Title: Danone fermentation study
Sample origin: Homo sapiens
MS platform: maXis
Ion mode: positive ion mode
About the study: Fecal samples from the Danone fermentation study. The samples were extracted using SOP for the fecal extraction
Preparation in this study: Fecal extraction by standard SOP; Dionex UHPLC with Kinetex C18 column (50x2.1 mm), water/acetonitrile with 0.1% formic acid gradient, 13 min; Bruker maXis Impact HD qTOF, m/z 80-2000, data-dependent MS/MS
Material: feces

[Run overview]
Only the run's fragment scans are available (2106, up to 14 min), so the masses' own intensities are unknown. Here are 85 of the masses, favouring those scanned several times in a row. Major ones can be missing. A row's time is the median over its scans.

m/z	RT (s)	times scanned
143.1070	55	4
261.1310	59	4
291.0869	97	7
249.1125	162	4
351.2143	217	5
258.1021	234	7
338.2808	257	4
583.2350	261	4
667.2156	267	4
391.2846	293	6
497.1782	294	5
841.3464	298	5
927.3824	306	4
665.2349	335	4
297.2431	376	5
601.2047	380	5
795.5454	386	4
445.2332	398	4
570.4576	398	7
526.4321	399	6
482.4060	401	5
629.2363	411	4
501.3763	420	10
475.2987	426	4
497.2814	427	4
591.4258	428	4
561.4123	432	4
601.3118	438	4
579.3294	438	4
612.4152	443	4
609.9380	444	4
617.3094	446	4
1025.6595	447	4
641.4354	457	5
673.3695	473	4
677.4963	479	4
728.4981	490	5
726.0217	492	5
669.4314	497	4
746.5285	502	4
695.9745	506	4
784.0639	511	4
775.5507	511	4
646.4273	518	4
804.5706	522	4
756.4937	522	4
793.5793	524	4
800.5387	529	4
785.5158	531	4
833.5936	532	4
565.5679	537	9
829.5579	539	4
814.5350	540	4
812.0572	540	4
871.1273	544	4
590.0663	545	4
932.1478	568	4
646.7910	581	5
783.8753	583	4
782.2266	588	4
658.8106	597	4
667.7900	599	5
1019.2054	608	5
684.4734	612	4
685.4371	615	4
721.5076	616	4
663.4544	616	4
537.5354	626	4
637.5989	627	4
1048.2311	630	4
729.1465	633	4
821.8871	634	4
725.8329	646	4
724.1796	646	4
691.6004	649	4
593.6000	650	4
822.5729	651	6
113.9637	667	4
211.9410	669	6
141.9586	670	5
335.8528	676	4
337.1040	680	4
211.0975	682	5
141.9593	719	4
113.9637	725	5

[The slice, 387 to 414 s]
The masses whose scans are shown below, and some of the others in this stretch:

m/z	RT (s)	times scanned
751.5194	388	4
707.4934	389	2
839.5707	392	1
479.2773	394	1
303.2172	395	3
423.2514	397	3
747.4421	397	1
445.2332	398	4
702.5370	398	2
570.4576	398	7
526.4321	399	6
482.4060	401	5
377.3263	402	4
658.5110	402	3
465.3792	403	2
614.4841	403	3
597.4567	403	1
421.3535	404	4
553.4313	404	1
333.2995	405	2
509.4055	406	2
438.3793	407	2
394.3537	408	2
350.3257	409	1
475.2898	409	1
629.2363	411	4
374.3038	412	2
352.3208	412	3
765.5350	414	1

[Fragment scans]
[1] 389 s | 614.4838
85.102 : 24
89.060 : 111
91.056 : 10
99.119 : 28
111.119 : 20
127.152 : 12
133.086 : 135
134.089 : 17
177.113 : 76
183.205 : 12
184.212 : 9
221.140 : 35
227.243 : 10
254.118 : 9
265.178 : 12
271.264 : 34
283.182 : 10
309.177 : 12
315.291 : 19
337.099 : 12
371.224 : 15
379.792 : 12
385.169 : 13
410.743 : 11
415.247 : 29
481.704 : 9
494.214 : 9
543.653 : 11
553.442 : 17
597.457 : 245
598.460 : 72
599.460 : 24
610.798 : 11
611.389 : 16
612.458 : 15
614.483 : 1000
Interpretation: Tentative composition C31H68NO10+. This scan alone may not settle the call.
Peaks:
  614.483: C31H68NO10+ (precursor)
  597.457: C31H65O10+ (NH3 lost)
  271.264: C17H35O2+
  221.140: C13H19NO2+•
  133.086: C6H13O3+
  89.060: C4H9O2+

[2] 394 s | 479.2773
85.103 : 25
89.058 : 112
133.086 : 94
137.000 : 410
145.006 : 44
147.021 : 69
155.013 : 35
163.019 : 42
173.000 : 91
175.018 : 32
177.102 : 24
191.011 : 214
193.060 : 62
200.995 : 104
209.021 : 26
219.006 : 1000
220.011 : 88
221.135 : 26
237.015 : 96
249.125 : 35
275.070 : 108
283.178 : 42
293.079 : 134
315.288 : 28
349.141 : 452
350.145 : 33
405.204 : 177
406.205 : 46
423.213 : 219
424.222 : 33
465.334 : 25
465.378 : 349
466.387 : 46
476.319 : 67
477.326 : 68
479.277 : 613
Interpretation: Precursor loses C4H8 to 423.213. Fragments with one fitting formula: 133.086 C6H13O3+.

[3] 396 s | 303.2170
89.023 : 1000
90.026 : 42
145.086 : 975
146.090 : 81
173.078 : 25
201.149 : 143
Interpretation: [M+H]+ of C16H30O5, probably dibutyl 2-butoxybutanedioate, CCCCOC(=O)CC(OCCCC)C(=O)OCCCC.
Ranked candidates for C16H30O5 [M+H]+:
  0.72 dibutyl 2-butoxybutanedioate, CCCCOC(=O)CC(OCCCC)C(=O)OCCCC
  0.03 bis(2-methylpropyl) 2-(2-methylpropoxy)butanedioate, CC(C)COC(=O)CC(OCC(C)C)C(=O)OCC(C)C
  0.25 something else
Peaks:
  201.149: C11H21O3+ (C5H10O2 lost)
  145.086: C7H13O3+ (C9H18O2 lost)
  89.023: C3H5O3+

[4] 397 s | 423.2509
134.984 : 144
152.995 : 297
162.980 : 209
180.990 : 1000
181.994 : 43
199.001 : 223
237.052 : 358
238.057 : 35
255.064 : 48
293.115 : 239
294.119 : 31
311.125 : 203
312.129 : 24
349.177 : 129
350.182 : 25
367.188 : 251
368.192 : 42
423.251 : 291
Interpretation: [M+H]+ of C20H39O7P, probably dibutyl 2-dibutoxyphosphorylbutanedioate, CCCCOC(=O)CC(C(=O)OCCCC)P(=O)(OCCCC)OCCCC.
Ranked candidates for C20H39O7P [M+H]+:
  0.76 dibutyl 2-dibutoxyphosphorylbutanedioate, CCCCOC(=O)CC(C(=O)OCCCC)P(=O)(OCCCC)OCCCC
  0.24 something else
Peaks:
  423.251: C20H40O7P+ (precursor)
  367.188: C16H32O7P+ (C4H8 lost)
  349.177: C16H30O6P+ (C4H10O lost)
  311.125: C12H24O7P+ (C8H16 lost)
  293.115: C12H22O6P+ (C8H18O lost)
  255.064: C8H16O7P+ (C12H24 lost)
  237.052: C8H14O6P+ (C12H26O lost)
  199.001: C4H8O7P+
  180.990: C4H6O6P+
  162.980: C4H4O5P+
  152.995: C3H6O5P+
  134.984: C3H4O4P+

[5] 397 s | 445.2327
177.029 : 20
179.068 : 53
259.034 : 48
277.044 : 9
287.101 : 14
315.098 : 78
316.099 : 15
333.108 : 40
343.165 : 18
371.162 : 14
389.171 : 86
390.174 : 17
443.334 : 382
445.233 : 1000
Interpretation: Comes out with scan 4, and together they fit one molecule, C20H39O7P, as [M+H]+ there and [M+Na]+ here. The ion is then C20H39NaO7P+.

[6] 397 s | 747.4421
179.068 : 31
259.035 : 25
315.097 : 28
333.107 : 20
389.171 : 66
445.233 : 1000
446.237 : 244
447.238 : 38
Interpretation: Ranked ion formulas (unconfirmed): C40H63N2O11+, score 0.09.

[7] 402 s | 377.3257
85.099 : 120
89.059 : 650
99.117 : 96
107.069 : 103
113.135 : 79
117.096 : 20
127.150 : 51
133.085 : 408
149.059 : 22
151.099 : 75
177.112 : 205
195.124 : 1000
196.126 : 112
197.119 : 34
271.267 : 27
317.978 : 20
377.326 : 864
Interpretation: Tentative composition C21H45O5+. Another ion of the same compound would help confirm this.

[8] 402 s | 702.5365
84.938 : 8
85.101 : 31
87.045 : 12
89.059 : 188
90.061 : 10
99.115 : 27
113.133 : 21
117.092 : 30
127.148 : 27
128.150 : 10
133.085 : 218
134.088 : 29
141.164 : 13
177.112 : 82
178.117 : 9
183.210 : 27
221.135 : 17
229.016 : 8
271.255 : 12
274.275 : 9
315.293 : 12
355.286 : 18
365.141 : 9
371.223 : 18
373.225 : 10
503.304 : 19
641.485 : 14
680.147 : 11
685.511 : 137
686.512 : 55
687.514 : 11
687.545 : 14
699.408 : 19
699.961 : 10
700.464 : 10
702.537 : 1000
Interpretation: Tentatively CCCCCCCCCCCCCOCCOCCOCCOCCOCCOCCOCCOCCOCCOCCOCCO or a related isomer (C35H72O12, [M+NH4]+).
Ranked candidates for C35H72O12 [M+NH4]+:
  0.41 CCCCCCCCCCCCCOCCOCCOCCOCCOCCOCCOCCOCCOCCOCCOCCO
  0.07 CC(C)CCCCCCCCCCOCCOCCOCCOCCOCCOCCOCCOCCOCCOCCOCCO
  0.52 something else
Peaks:
  702.537: C35H76NO12+ (precursor)
  685.511: C35H73O12+ (NH3 lost)
  641.485: C33H69O11+ (C2H7NO lost)
  503.304: C22H47O12+ (C13H29N lost)
  371.223: C23H31O4+
  183.210: C13H27+
  177.112: C8H17O4+
  141.164: C10H21+
  133.085: C6H13O3+
  127.148: C9H19+
  117.092: C6H13O2+
  113.133: C8H17+
  89.059: C4H9O2+
  85.101: C6H13+

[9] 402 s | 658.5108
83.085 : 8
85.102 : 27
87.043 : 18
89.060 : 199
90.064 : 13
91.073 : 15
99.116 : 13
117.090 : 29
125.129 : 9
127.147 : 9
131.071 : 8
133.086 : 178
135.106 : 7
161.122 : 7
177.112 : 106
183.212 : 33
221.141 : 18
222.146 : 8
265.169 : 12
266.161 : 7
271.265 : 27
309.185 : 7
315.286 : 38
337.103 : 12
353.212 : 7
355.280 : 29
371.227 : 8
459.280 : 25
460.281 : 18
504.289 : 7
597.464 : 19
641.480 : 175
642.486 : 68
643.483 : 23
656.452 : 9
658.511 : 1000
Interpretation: Tentatively C13-Alcohol-10-ethoxylate, CCCCCCCCCCCCCOCCOCCOCCOCCOCCOCCOCCOCCOCCOCCO or a related isomer (C33H68O11, [M+NH4]+).
Ranked candidates for C33H68O11 [M+NH4]+:
  0.40 C13-Alcohol-10-ethoxylate, CCCCCCCCCCCCCOCCOCCOCCOCCOCCOCCOCCOCCOCCOCCO
  0.07 CC(C)CCCCCCCCCCOCCOCCOCCOCCOCCOCCOCCOCCOCCOCCO
  0.53 something else
Peaks:
  658.511: C33H72NO11+ (precursor)
  641.480: C33H69O11+ (NH3 lost)
  459.280: C20H43O11+ (C13H29N lost)
  371.227: C16H35O9+
  177.112: C8H17O4+
  133.086: C6H13O3+
  127.147: C9H19+
  117.090: C6H13O2+
  99.116: C7H15+
  89.060: C4H9O2+
  87.043: C4H7O2+
  85.102: C6H13+

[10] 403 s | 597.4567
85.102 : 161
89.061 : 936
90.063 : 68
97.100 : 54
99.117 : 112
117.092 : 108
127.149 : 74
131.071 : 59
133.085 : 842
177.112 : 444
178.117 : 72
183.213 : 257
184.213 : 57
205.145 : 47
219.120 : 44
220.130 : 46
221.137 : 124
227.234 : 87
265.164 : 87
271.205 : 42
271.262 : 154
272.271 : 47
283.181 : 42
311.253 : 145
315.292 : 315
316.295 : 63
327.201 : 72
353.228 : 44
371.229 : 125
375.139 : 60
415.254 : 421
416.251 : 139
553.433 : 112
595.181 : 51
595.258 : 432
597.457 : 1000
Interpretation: Tentative composition C31H65O10+. This scan alone may not settle the call.
Ranked candidates for C31H64O10 [M+H]+:
  0.10 CCCCCCCCCCCCCOCCOCCOCCOCCOCCOCCOCCOCCOCCO
  0.03 CCCCCCCC(CCCCC)OCCOCCOCCOCCOCCOCCOCCOCCOCCO
  0.87 something else
Peaks:
  597.457: C31H65O10+ (precursor)
  553.433: C29H61O9+ (C2H4O lost)
  415.254: C18H39O10+ (C13H26 lost)
  371.229: C16H35O9+
  327.201: C14H31O8+
  271.262: C17H35O2+
  271.205: C19H27O+
  265.164: C12H25O6+
  221.137: C10H21O5+
  177.112: C8H17O4+
  133.085: C6H13O3+
  99.117: C7H15+
  97.100: C7H13+
  85.102: C6H13+

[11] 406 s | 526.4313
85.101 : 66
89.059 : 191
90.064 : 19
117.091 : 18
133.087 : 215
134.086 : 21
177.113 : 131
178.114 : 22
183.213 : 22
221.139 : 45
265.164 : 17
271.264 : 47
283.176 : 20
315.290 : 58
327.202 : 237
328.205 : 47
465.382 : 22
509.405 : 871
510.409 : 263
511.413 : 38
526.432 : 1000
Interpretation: Tentative composition C27H60NO8+. Another ion of the same compound would help confirm this.
Peaks:
  526.432: C27H60NO8+ (precursor)
  509.405: C27H57O8+ (NH3 lost)
  327.202: C14H31O8+ (C13H29N lost)
  85.101: C6H13+

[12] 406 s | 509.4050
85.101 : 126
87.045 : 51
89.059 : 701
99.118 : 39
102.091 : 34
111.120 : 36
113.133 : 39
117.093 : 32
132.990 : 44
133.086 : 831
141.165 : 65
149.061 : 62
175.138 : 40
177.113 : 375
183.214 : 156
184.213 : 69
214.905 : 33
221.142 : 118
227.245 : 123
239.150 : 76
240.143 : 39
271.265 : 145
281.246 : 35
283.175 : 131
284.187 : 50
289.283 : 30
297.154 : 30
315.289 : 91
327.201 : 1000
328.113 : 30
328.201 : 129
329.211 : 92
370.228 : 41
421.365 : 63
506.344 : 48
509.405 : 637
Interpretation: C27H57O8+; most likely C27H56O8 as [M+H]+. No structure assigned.
Ranked candidates for C27H56O8 [M+H]+:
  0.27 CCCCCCCCCCCCCOCCOCCOCCOCCOCCOCCOCCO
  0.11 CC(C)CCCCCCCCCCOCCOCCOCCOCCOCCOCCOCCO
  0.62 something else
Peaks:
  509.405: C27H57O8+ (precursor)
  327.201: C14H31O8+ (C13H26 lost)
  315.289: C19H39O3+ (C8H18O5 lost)
  283.175: C12H27O7+
  239.150: C10H23O6+
  87.045: C4H7O2+
  85.101: C6H13+

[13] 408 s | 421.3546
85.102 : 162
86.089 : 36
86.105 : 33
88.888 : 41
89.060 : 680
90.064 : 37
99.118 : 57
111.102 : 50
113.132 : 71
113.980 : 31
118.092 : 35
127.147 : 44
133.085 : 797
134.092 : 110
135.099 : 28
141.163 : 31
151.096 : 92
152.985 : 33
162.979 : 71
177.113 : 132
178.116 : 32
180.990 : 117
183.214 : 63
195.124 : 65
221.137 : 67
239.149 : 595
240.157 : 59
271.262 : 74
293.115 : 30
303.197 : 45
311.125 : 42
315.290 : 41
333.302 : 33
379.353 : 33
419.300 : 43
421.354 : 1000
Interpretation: C23H49O6+; most likely C23H48O6 as [M+H]+. No structure assigned. Likely class: Organooxygen compounds.
Ranked candidates for C23H48O6 [M+H]+:
  0.46 2-[2-[2-[2-(2-tridecoxyethoxy)ethoxy]ethoxy]ethoxy]ethanol, CCCCCCCCCCCCCOCCOCCOCCOCCOCCO
  0.04 CC(C)CC(C)CC(C)CC(C)COCCOCCOCCOCCOCCO
  0.03 CC(C)CC(C)CCCC(C)CCOCCOCCOCCOCCOCCO
  0.47 something else
Peaks:
  421.354: C23H49O6+ (precursor)
  315.290: C19H39O3+ (C4H10O3 lost)
  271.262: C17H35O2+ (C6H14O4 lost)
  239.149: C10H23O6+ (C13H26 lost)
  151.096: C6H15O4+
  127.147: C9H19+
  113.132: C8H17+
  85.102: C6H13+

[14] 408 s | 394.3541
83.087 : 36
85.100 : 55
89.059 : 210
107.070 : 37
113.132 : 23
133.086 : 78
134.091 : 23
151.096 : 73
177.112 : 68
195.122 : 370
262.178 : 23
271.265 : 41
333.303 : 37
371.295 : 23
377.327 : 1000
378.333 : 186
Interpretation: C21H48NO5+; most likely C21H44O5 as [M+NH4]+. No structure assigned.
Ranked candidates for C21H44O5 [M+NH4]+:
  0.25 2-[2-[2-(2-tridecoxyethoxy)ethoxy]ethoxy]ethanol, CCCCCCCCCCCCCOCCOCCOCCOCCO
  0.03 2-[2-[2-[2-(11-methyldodecoxy)ethoxy]ethoxy]ethoxy]ethanol, CC(C)CCCCCCCCCCOCCOCCOCCOCCO
  0.72 something else
Peaks:
  377.327: C21H45O5+ (NH3 lost)
  195.122: C8H19O5+ (C13H29N lost)
  151.096: C6H15O4+

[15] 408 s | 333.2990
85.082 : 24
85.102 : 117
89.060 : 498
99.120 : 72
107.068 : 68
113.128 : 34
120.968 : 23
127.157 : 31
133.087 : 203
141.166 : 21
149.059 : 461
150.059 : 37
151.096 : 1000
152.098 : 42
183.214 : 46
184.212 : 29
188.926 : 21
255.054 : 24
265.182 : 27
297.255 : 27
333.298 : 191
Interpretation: C19H41O4+; most likely C19H40O4 as [M+H]+. No structure assigned. This scan alone may not settle the call.
Ranked candidates for C19H40O4 [M+H]+:
  0.46 2-[2-(2-tridecoxyethoxy)ethoxy]ethanol, CCCCCCCCCCCCCOCCOCCOCCO
  0.04 2-[2-[2-(11-methyldodecoxy)ethoxy]ethoxy]ethanol, CC(C)CCCCCCCCCCOCCOCCOCCO
  0.50 something else
Peaks:
  333.298: C19H41O4+ (precursor)
  151.096: C6H15O4+ (C13H26 lost)
  85.102: C6H13+

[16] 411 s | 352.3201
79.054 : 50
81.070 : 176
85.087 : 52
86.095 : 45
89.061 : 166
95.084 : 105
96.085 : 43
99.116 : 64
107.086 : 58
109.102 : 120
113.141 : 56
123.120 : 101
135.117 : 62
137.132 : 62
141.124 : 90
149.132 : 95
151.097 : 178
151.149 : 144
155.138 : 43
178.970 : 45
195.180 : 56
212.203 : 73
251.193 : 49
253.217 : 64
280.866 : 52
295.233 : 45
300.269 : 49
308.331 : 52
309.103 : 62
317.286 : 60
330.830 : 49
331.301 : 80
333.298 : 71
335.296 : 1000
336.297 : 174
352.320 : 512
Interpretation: Tentative composition C22H42NO2+.

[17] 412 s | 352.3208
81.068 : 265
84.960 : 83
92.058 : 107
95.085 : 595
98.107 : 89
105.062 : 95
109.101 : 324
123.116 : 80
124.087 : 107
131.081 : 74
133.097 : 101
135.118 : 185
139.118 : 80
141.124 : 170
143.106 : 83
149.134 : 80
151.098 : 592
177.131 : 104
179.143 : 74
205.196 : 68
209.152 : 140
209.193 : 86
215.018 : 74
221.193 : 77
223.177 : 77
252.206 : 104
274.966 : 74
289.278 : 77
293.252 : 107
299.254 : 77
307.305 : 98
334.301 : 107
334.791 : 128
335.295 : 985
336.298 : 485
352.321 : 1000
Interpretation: The ion is C22H42NO2+.
Peaks:
  352.321: C22H42NO2+ (precursor)
  335.295: C22H39O2+ (NH3 lost)
  209.152: C13H21O2+ (C9H21N lost)
  179.143: C12H19O+ (C10H23NO lost)
  151.098: C9H13NO+•
  143.106: C8H15O2+
  123.116: C9H15+
  109.101: C8H13+
  95.085: C7H11+

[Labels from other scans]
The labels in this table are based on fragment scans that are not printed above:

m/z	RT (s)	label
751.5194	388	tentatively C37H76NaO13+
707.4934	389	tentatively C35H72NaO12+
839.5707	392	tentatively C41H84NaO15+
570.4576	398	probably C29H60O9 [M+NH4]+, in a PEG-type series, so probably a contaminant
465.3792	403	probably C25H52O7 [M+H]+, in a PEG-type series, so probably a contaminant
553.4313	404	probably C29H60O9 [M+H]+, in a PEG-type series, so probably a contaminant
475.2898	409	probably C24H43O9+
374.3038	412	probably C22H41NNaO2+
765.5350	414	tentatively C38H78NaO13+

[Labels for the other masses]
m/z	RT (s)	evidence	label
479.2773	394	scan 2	unknown
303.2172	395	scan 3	likely dibutyl 2-butoxybutanedioate, C16H30O5 [M+H]+, usually a lab contaminant
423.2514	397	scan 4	likely dibutyl 2-dibutoxyphosphorylbutanedioate, C20H39O7P [M+H]+, usually a lab contaminant
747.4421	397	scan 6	unknown
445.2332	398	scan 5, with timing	probably [M+Na]+ of the molecule that gives 423.2514 (likely dibutyl 2-dibutoxyphosphorylbutanedioate), usually a lab contaminant
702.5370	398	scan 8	tentatively CCCCCCCCCCCCCOCCOCCOCCOCCOCCOCCOCCOCCOCCOCCOCCO or an isomer, C35H72O12 [M+NH4]+, usually a lab contaminant
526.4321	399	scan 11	tentatively C27H60NO8+, in a PEG-type series, so probably a contaminant
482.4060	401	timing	probably [M+NH4]+ of the molecule that gives 465.3792 (C25H52O7), in a PEG-type series, so probably a contaminant
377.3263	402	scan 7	tentatively C21H45O5+, in a PEG-type series, so probably a contaminant
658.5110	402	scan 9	tentatively C13-Alcohol-10-ethoxylate or an isomer, C33H68O11 [M+NH4]+, usually a lab contaminant
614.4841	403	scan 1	tentatively C31H68NO10+, in a PEG-type series, so probably a contaminant
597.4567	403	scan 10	tentatively C31H65O10+, in a PEG-type series, so probably a contaminant
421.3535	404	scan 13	probably C23H48O6 [M+H]+, in a PEG-type series, so probably a contaminant
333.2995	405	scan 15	probably C19H40O4 [M+H]+, in a PEG-type series, so probably a contaminant
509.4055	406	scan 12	probably C27H56O8 [M+H]+, in a PEG-type series, so probably a contaminant
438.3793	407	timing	probably [M+NH4]+ of the molecule that gives 421.3535 (C23H48O6), in a PEG-type series, so probably a contaminant
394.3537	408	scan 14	probably C21H44O5 [M+NH4]+, in a PEG-type series, so probably a contaminant
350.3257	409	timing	probably [M+NH4]+ of the molecule that gives 333.2995 (C19H40O4), in a PEG-type series, so probably a contaminant
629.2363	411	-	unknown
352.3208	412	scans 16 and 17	tentatively C22H42NO2+

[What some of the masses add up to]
- At 397 s, 2 masses probably come from one molecule, likely dibutyl 2-dibutoxyphosphorylbutanedioate (C20H39O7P), usually a lab contaminant: 423.2514 [M+H]+ and 445.2332 [M+Na]+.
- At 403 s, 2 masses probably come from one molecule, C25H52O7, in a PEG-type series, so probably a contaminant: 465.3792 [M+H]+ and 482.4060 [M+NH4]+.
- At 404 s, 2 masses probably come from one molecule, C23H48O6, in a PEG-type series, so probably a contaminant: 421.3535 [M+H]+ and 438.3793 [M+NH4]+.
- At 405 s, 2 masses probably come from one molecule, C19H40O4, in a PEG-type series, so probably a contaminant: 333.2995 [M+H]+ and 350.3257 [M+NH4]+.